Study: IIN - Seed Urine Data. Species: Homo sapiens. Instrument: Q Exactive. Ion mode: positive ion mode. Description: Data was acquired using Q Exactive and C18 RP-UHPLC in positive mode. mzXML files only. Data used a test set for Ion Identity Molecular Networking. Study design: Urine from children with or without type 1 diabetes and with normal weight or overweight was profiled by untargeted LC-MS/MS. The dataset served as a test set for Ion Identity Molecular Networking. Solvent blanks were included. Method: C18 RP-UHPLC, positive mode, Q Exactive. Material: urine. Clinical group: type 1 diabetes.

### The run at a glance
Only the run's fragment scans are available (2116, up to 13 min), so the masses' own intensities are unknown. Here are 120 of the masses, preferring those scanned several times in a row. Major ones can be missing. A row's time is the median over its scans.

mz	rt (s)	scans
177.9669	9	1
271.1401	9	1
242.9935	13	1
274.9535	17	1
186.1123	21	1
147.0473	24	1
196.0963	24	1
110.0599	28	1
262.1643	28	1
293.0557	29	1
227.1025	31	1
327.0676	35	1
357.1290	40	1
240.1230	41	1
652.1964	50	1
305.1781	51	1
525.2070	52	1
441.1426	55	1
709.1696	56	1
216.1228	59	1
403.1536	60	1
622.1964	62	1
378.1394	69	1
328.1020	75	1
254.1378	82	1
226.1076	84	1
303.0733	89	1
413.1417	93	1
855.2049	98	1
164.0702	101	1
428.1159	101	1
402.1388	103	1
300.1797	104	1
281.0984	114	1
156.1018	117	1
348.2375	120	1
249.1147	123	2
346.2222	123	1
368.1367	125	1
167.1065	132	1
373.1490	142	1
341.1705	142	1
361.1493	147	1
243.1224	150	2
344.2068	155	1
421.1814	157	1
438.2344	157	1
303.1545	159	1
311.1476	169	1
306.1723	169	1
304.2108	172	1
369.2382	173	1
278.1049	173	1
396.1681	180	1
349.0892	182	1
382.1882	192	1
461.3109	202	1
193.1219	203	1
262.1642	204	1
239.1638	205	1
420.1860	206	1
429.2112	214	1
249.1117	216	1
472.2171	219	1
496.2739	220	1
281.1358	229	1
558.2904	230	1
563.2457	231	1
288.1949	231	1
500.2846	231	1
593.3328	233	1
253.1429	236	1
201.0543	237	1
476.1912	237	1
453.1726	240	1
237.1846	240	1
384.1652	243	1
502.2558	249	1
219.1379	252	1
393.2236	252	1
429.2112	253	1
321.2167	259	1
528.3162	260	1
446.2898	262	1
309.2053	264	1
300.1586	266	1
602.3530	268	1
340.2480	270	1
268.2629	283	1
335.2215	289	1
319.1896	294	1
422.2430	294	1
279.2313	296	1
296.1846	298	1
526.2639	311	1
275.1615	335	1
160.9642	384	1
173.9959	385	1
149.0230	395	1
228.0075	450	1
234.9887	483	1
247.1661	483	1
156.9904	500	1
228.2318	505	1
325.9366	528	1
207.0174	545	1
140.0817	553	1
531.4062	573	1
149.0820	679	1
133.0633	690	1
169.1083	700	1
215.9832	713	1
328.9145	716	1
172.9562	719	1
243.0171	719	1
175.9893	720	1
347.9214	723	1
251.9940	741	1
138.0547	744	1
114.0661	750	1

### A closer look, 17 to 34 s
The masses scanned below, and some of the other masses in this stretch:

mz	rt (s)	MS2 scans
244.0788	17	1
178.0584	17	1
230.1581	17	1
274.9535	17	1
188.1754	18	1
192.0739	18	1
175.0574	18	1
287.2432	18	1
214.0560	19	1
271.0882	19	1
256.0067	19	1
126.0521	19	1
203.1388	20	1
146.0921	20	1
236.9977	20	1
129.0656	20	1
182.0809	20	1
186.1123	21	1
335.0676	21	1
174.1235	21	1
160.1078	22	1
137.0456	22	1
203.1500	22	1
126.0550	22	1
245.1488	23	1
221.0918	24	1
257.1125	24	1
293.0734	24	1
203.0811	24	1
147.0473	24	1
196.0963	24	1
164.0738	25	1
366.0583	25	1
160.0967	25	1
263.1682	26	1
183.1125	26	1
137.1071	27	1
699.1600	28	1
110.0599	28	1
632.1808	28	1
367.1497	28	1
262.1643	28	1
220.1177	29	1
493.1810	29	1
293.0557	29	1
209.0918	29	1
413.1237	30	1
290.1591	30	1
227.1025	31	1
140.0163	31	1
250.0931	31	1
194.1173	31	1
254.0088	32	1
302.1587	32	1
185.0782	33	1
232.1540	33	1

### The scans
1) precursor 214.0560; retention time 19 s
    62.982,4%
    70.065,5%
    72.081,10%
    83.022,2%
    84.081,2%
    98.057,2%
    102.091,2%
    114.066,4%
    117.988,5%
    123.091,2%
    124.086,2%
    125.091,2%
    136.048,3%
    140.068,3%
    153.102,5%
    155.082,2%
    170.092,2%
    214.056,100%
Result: Low-mass fragments fit 114.066 C4H8N3O+.

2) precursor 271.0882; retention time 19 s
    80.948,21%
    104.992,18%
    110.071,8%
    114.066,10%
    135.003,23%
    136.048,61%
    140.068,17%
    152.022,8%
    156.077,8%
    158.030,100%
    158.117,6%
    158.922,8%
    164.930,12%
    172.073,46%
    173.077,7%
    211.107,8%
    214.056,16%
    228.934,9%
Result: The ion at 136.048 would be the monomer if this is a proton-bound dimer.

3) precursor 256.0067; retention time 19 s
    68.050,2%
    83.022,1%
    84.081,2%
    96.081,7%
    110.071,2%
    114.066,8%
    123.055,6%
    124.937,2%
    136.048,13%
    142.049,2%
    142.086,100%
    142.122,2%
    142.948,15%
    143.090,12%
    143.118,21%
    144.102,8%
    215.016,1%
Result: Unassigned.

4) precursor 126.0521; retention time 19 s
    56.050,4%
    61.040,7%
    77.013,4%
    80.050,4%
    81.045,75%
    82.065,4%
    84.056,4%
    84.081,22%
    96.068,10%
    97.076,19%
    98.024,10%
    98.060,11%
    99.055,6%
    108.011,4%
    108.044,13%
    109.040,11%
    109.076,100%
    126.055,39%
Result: Ion C6H8NO2+, likely [M+H]+ of C6H7NO2; structure open.

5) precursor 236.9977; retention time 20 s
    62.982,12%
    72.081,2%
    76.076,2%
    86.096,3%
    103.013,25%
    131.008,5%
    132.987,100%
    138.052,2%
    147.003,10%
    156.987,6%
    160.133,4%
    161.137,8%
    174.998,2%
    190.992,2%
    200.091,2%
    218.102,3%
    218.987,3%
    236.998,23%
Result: Reads as inorganic or metal-containing ion. This scan alone may not settle the call. Confidence 0.78.

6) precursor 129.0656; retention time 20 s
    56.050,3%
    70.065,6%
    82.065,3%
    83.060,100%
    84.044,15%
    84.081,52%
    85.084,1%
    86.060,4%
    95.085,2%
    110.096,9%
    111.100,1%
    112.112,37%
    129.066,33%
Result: Ion formula C5H9N2O2+; adduct and structure open. Confidence 1.00.
Fragment ions:
  129.066 C5H9N2O2+ precursor
  84.044 C4H6NO+
  83.060 C4H7N2+
  70.065 C4H8N+

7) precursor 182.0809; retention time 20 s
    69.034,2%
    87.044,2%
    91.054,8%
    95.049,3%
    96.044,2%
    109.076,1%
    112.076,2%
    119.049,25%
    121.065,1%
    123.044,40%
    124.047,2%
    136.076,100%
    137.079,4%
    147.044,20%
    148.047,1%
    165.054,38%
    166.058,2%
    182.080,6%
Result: C9H11NO3, seen as [M+H]+. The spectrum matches Tyrosine, NC(Cc1ccc(O)cc1)C(=O)O (MSI level 2). No standard was run, so an isomer is possible.
Fragment ions:
  182.080 C9H12NO3+ precursor
  165.054 C9H9O3+
  147.044 C9H7O2+
  136.076 C8H10NO+
  123.044 C7H7O2+
  121.065 C8H9O+
  119.049 C8H7O+
  95.049 C6H7O+
  91.054 C7H7+

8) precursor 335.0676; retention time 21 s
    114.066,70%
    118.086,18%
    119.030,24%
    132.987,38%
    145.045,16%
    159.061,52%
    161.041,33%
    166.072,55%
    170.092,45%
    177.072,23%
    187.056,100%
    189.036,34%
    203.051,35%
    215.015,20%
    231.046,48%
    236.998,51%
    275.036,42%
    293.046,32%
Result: Low-mass fragments fit 118.086 C5H12NO2+, 114.066 C4H8N3O+.

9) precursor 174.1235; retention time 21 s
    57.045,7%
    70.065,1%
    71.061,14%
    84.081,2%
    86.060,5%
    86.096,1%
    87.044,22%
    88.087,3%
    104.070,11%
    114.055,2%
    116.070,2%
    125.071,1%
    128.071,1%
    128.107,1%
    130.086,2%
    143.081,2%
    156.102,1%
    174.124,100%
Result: Ion C7H16N3O2+, likely [M+H]+ of C7H15N3O2; structure open. Confidence 0.98.
Fragment ions:
  174.124 C7H16N3O2+ precursor
  143.081 C6H11N2O2+
  130.086 C6H12NO2+
  125.071 C6H9N2O+
  116.070 C5H10NO2+
  114.055 C5H8NO2+
  104.070 C4H10NO2+
  88.087 C3H10N3+
  87.044 C4H7O2+
  86.060 C4H8NO+
  84.081 C5H10N+
  71.061 C3H7N2+
  70.065 C4H8N+
  57.045 C2H5N2+
Ranked candidates for C7H15N3O2 [M+H]+:
  CN=C(NC)NCCCC(=O)O (in silico): 21%
  none of these: 79%

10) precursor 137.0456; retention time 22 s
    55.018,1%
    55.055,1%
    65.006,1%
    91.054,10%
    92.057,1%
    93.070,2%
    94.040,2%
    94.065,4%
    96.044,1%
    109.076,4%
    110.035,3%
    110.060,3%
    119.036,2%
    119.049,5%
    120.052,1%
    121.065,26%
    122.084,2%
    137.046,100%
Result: Ion formula C5H5N4O+; adduct and structure open.

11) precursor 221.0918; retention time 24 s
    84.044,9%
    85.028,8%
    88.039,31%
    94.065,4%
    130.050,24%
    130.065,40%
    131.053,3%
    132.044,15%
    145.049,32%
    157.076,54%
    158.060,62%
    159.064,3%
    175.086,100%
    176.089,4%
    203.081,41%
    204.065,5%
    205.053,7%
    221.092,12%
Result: Ion C11H13N2O3+, likely [M+H]+ of C11H12N2O3; structure open. Confidence 0.99.
Fragment ions:
  221.092 C11H13N2O3+ precursor
  204.065 C11H10NO3+
  203.081 C11H11N2O2+
  175.086 C10H11N2O+
  158.060 C10H8NO+
  157.076 C10H9N2+
  132.044 C8H6NO+
  130.065 C9H8N+
  130.050 C5H8NO3+
  88.039 C3H6NO2+
  85.028 C4H5O2+
  84.044 C4H6NO+
Ranked candidates for C11H12N2O3 [M+H]+:
  Oxindolylalanine, NC(CC1C(=O)Nc2ccccc21)C(=O)O: 33%
  O=C(O)C1CC2(O)c3ccccc3NC2N1: 12%
  O=CC1CC2(O)c3ccccc3NC2(O)N1: 5%
  none of these: 50%

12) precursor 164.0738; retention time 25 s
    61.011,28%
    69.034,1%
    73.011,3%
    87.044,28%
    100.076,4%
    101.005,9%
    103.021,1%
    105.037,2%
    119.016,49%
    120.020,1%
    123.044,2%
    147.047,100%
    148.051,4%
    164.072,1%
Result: Ion formula C6H14NO2S+; adduct and structure open. Confidence 1.00. Likely class: Carboxylic acids and derivatives.
Fragment ions:
  147.047 C6H11O2S+
  119.016 C4H7O2S+
  101.005 C4H5OS+
  100.076 C5H10NO+
  87.044 C4H7O2+
  61.011 C2H5S+

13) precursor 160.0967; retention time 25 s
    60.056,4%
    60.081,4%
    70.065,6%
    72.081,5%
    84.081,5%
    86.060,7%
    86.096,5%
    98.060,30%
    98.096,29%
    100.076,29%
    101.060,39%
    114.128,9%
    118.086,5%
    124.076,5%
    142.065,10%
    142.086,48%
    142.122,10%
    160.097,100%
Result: Ion C7H14NO3+, likely [M+H]+ of C7H13NO3; structure open. Confidence 0.80.
Fragment ions:
  160.097 C7H14NO3+ precursor
  142.086 C7H12NO2+
  124.076 C7H10NO+
  118.086 C5H12NO2+
  101.060 C5H9O2+
  100.076 C5H10NO+
  98.096 C6H12N+
  98.060 C5H8NO+
  86.096 C5H12N+
  86.060 C4H8NO+
  84.081 C5H10N+
  72.081 C4H10N+
  70.065 C4H8N+
  60.081 C3H10N+

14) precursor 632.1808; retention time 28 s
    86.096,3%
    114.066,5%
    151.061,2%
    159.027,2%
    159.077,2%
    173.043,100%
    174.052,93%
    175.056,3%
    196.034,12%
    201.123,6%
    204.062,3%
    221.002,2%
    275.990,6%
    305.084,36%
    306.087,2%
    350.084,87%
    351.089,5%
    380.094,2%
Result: Not annotated.

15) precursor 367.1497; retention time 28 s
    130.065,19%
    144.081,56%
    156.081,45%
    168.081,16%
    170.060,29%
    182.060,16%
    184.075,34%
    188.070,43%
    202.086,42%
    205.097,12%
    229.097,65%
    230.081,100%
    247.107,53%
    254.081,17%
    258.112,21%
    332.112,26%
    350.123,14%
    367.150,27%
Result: Losses from the precursor: NH3 to 350.123, H2O + NH3 to 332.112, C6H10O5 to 205.097. Formula candidates: C17H23N2O7+, score 0.89. The first would be C17H22N2O7 as [M+H]+. Under C17H23N2O7+: fragment formulas: 350.123 C17H20NO7+, 332.112 C17H18NO6+, 258.112 C15H16NO3+, 254.081 C15H12NO3+, 247.107 C13H15N2O3+, 230.081 C13H12NO3+, 229.097 C13H13N2O2+, 205.097 C11H13N2O2+, 202.086 C12H12NO2+, 188.070 C11H10NO2+, 184.075 C12H10NO+, 182.060 C12H8NO+, 170.060 C11H8NO+, 168.081 C12H10N+, 156.081 C11H10N+, 144.081 C10H10N+, 130.065 C9H8N+.

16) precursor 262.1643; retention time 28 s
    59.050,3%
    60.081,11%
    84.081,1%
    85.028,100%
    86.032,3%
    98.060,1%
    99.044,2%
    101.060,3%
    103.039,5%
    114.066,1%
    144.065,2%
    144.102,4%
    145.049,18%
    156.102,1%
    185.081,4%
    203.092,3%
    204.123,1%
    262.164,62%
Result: Level 3: CAR 5:0;O | C12H23NO5 | [M+H]+.
Fragment ions:
  262.164 C12H24NO5+ precursor
  145.049 C6H9O4+
  103.039 C4H7O3+
  85.028 C4H5O2+
  60.081 C3H10N+

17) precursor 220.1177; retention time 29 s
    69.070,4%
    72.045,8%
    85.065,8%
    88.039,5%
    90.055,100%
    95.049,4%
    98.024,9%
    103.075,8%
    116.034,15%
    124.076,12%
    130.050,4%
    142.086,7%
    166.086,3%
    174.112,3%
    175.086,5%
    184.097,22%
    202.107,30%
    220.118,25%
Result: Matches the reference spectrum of pantothenic acid. Formula C9H17NO5, ion [M+H]+, structure CC(C)(CO)C(O)C(=O)NCCC(=O)O. Isomers are not excluded.
Fragment ions:
  220.118 C9H18NO5+ precursor
  202.107 C9H16NO4+
  184.097 C9H14NO3+
  174.112 C8H16NO3+
  166.086 C9H12NO2+
  142.086 C7H12NO2+
  124.076 C7H10NO+
  116.034 C4H6NO3+ (*C(=O)NCCC(=O)O)
  103.075 C5H11O2+ (*C(O)C(C)(C)CO)
  98.024 C4H4NO2+
  95.049 C6H7O+
  90.055 C3H8NO2+
  85.065 C5H9O+
  72.045 C3H6NO+
  69.070 C5H9+

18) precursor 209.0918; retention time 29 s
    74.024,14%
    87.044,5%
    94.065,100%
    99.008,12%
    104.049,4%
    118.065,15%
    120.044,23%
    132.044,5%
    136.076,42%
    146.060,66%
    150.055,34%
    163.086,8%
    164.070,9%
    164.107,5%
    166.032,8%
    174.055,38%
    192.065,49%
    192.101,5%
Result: Neutral formula C10H12N2O3 ([M+H]+); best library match Kynurenine, SMILES Nc1ccccc1C(=O)CC(N)C(=O)O. Regioisomers cannot be ruled out by MS2.
Fragment ions:
  192.065 C10H10NO3+
  174.055 C10H8NO2+
  164.070 C9H10NO2+
  163.086 C9H11N2O+
  150.055 C8H8NO2+
  146.060 C9H8NO+
  136.076 C8H10NO+ (*CC(=O)c1ccccc1N)
  132.044 C8H6NO+
  120.044 C7H6NO+ (*C(=O)c1ccccc1N)
  118.065 C8H8N+
  104.049 C7H6N+
  99.008 C4H3O3+
  94.065 C6H8N+ (*c1ccccc1N)
  74.024 C2H4NO2+

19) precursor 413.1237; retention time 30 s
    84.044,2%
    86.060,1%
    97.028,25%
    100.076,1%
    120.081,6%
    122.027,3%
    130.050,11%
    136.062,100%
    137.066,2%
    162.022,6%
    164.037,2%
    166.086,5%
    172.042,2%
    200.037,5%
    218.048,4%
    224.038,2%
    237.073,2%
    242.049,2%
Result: Ion C15H21N6O6S+, likely [M+H]+ of C15H20N6O6S; structure open. Confidence 0.99.
Fragment ions:
  200.037 C8H10NO3S+
  166.086 C9H12NO2+
  162.022 C5H8NO3S+
  136.062 C5H6N5+
  130.050 C5H8NO3+
  120.081 C8H10N+
  97.028 C5H5O2+
Ranked candidates for C15H20N6O6S [M+H]+:
  CC(=O)NC(CSCC1OC(n2cnc3c(N)ncnc32)C(O)C1O)C(=O)O (in silico): 22%
  none of these: 78%

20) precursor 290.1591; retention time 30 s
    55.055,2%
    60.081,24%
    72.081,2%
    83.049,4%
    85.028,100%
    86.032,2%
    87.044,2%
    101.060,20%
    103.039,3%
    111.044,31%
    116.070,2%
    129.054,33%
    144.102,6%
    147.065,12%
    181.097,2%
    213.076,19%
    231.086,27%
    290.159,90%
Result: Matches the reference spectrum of CAR 6:1;O2: C13H23NO6, ion [M+H]+. Only the carbons, unsaturation and extra oxygens of the chain are known.
Fragment ions:
  290.159 C13H24NO6+ precursor
  231.086 C10H15O6+
  213.076 C10H13O5+
  144.102 C7H14NO2+
  129.054 C6H9O3+
  111.044 C6H7O2+
  103.039 C4H7O3+
  101.060 C5H9O2+
  85.028 C4H5O2+
  83.049 C5H7O+
  60.081 C3H10N+
  55.055 C4H7+

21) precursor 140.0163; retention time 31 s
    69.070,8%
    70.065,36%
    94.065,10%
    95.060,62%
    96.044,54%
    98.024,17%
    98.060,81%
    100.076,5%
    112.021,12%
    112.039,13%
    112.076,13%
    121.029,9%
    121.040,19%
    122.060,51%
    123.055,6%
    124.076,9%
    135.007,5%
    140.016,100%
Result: Best ion formula, uncertain: C6H6NOS+. This spectrum alone may not be enough to confirm it.

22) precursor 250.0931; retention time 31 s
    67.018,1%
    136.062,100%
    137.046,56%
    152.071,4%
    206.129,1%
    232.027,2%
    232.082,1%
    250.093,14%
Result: Ion C10H12N5O3+, likely [M+H]+ of C10H11N5O3; structure open. Confidence 0.87.
Fragment ions:
  250.093 C10H12N5O3+ precursor
  152.071 C8H10NO2+
  137.046 C5H5N4O+
  136.062 C5H6N5+
Ranked candidates for C10H11N5O3 [M+H]+:
  Nc1ncnc2c1ncn2C1OC(CO)C2OC21: 11%
  Nc1ncnc2c1ncn2C1C=C(O)C(CO)O1 (in silico): 7%
  Nc1ncnc2c1ncn2C1OC(CO)=CC1O: 6%
  2-(6-aminopurin-9-yl)-5-methylideneoxolane-3,4-diol, C=C1OC(n2cnc3c(N)ncnc32)C(O)C1O: 3%
  none of these: 73%

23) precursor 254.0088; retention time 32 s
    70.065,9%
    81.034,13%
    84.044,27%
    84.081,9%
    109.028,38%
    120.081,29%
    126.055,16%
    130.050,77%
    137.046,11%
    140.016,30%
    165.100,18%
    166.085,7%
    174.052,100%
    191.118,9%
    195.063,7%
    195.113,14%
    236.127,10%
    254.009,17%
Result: Tentatively Paracetamol sulfate, CC(=O)Nc1ccc(OS(=O)(=O)O)cc1 (C8H9NO5S, [M+Na]+). Confidence 0.58.
Fragment ions:
  254.009 C8H9NNaO5S+ precursor
  174.052 C8H9NNaO2+
  140.016 C6H6NOS+
  130.050 C5H8NO3+
  126.055 C6H8NO2+
  109.028 C6H5O2+
  84.044 C4H6NO+
  81.034 C5H5O+
  70.065 C4H8N+
Ranked candidates for C8H9NO5S [M+Na]+:
  Paracetamol sulfate, CC(=O)Nc1ccc(OS(=O)(=O)O)cc1: 58%
  2-Hydroxyacetanilide sulfate, CC(=O)Nc1ccccc1OS(=O)(=O)O: 8%
  (3-acetamidophenyl) hydrogen sulfate, CC(=O)Nc1cccc(OS(=O)(=O)O)c1: 3%
  none of these: 31%

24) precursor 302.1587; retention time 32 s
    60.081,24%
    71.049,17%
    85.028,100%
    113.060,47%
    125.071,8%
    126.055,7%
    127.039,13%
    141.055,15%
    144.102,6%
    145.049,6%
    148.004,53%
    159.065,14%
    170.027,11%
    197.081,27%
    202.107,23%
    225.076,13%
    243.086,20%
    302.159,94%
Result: Fragments are those of a acylcarnitine. Mass fits CAR 7:2;O2, C14H23NO6, as [M+H]+.
Fragment ions:
  302.159 C14H24NO6+ precursor
  243.086 C11H15O6+
  225.076 C11H13O5+
  202.107 C9H16NO4+
  197.081 C10H13O4+
  159.065 C7H11O4+
  145.049 C6H9O4+
  144.102 C7H14NO2+
  141.055 C7H9O3+
  127.039 C6H7O3+
  126.055 C6H8NO2+
  113.060 C6H9O2+
  85.028 C4H5O2+
  71.049 C4H7O+
  60.081 C3H10N+

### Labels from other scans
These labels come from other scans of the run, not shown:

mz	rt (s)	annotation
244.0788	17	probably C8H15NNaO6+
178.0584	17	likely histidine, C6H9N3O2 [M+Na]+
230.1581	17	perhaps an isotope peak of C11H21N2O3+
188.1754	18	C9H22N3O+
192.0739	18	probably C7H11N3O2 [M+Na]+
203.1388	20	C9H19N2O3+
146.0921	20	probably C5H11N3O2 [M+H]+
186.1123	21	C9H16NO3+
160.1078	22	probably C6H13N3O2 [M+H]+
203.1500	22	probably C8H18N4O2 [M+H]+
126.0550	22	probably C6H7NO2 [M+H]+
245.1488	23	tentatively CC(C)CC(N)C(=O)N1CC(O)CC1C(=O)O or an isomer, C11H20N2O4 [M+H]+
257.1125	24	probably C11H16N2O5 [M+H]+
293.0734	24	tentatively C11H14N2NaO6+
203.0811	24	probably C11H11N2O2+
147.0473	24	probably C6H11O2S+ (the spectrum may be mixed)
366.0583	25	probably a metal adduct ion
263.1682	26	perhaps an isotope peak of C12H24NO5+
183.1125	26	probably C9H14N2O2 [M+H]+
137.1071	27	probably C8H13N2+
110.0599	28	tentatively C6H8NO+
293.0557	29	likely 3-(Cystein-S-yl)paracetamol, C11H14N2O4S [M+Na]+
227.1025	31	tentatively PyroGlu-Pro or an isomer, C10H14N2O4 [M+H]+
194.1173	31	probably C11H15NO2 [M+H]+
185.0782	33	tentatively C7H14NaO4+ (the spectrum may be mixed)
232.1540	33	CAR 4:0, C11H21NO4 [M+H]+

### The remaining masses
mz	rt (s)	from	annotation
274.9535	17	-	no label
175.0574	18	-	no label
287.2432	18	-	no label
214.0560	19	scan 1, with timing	probably [M+2Na-H]+ of the molecule that gives 192.0739 (C7H11N3O2)
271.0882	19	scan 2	no label
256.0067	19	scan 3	no label
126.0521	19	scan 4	probably C6H7NO2 [M+H]+
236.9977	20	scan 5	probably an inorganic or metal-containing ion
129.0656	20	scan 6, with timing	probably [M+H-NH3]+ of the molecule that gives 146.0921 (C5H11N3O2)
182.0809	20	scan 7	putatively Tyrosine, C9H11NO3 [M+H]+
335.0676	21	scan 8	no label
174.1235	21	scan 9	probably C7H15N3O2 [M+H]+
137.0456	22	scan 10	probably C5H5N4O+
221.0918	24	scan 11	probably C11H12N2O3 [M+H]+
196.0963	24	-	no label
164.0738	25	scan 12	C6H14NO2S+
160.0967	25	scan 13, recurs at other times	probably C7H13NO3 [M+H]+ (perhaps background, or a peak's tail)
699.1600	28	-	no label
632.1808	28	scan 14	no label
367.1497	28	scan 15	no label
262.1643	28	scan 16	CAR 5:0;O, C12H23NO5 [M+H]+
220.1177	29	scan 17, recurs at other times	putatively pantothenic acid, C9H17NO5 [M+H]+ (perhaps background, or a peak's tail)
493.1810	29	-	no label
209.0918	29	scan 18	putatively Kynurenine, C10H12N2O3 [M+H]+
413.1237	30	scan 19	probably C15H20N6O6S [M+H]+
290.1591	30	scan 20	putatively CAR 6:1;O2, C13H23NO6 [M+H]+
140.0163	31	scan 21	tentatively C6H6NOS+
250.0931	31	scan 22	probably C10H11N5O3 [M+H]+
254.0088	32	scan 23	tentatively Paracetamol sulfate, C8H9NO5S [M+Na]+
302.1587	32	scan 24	CAR 7:2;O2, C14H23NO6 [M+H]+

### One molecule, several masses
- At 18 s, 2 masses probably come from one molecule, C7H11N3O2: 192.0739 [M+Na]+ and 214.0560 [M+2Na-H]+.
- At 20 s, 2 masses probably come from one molecule, C5H11N3O2: 146.0921 [M+H]+ and 129.0656 [M+H-NH3]+.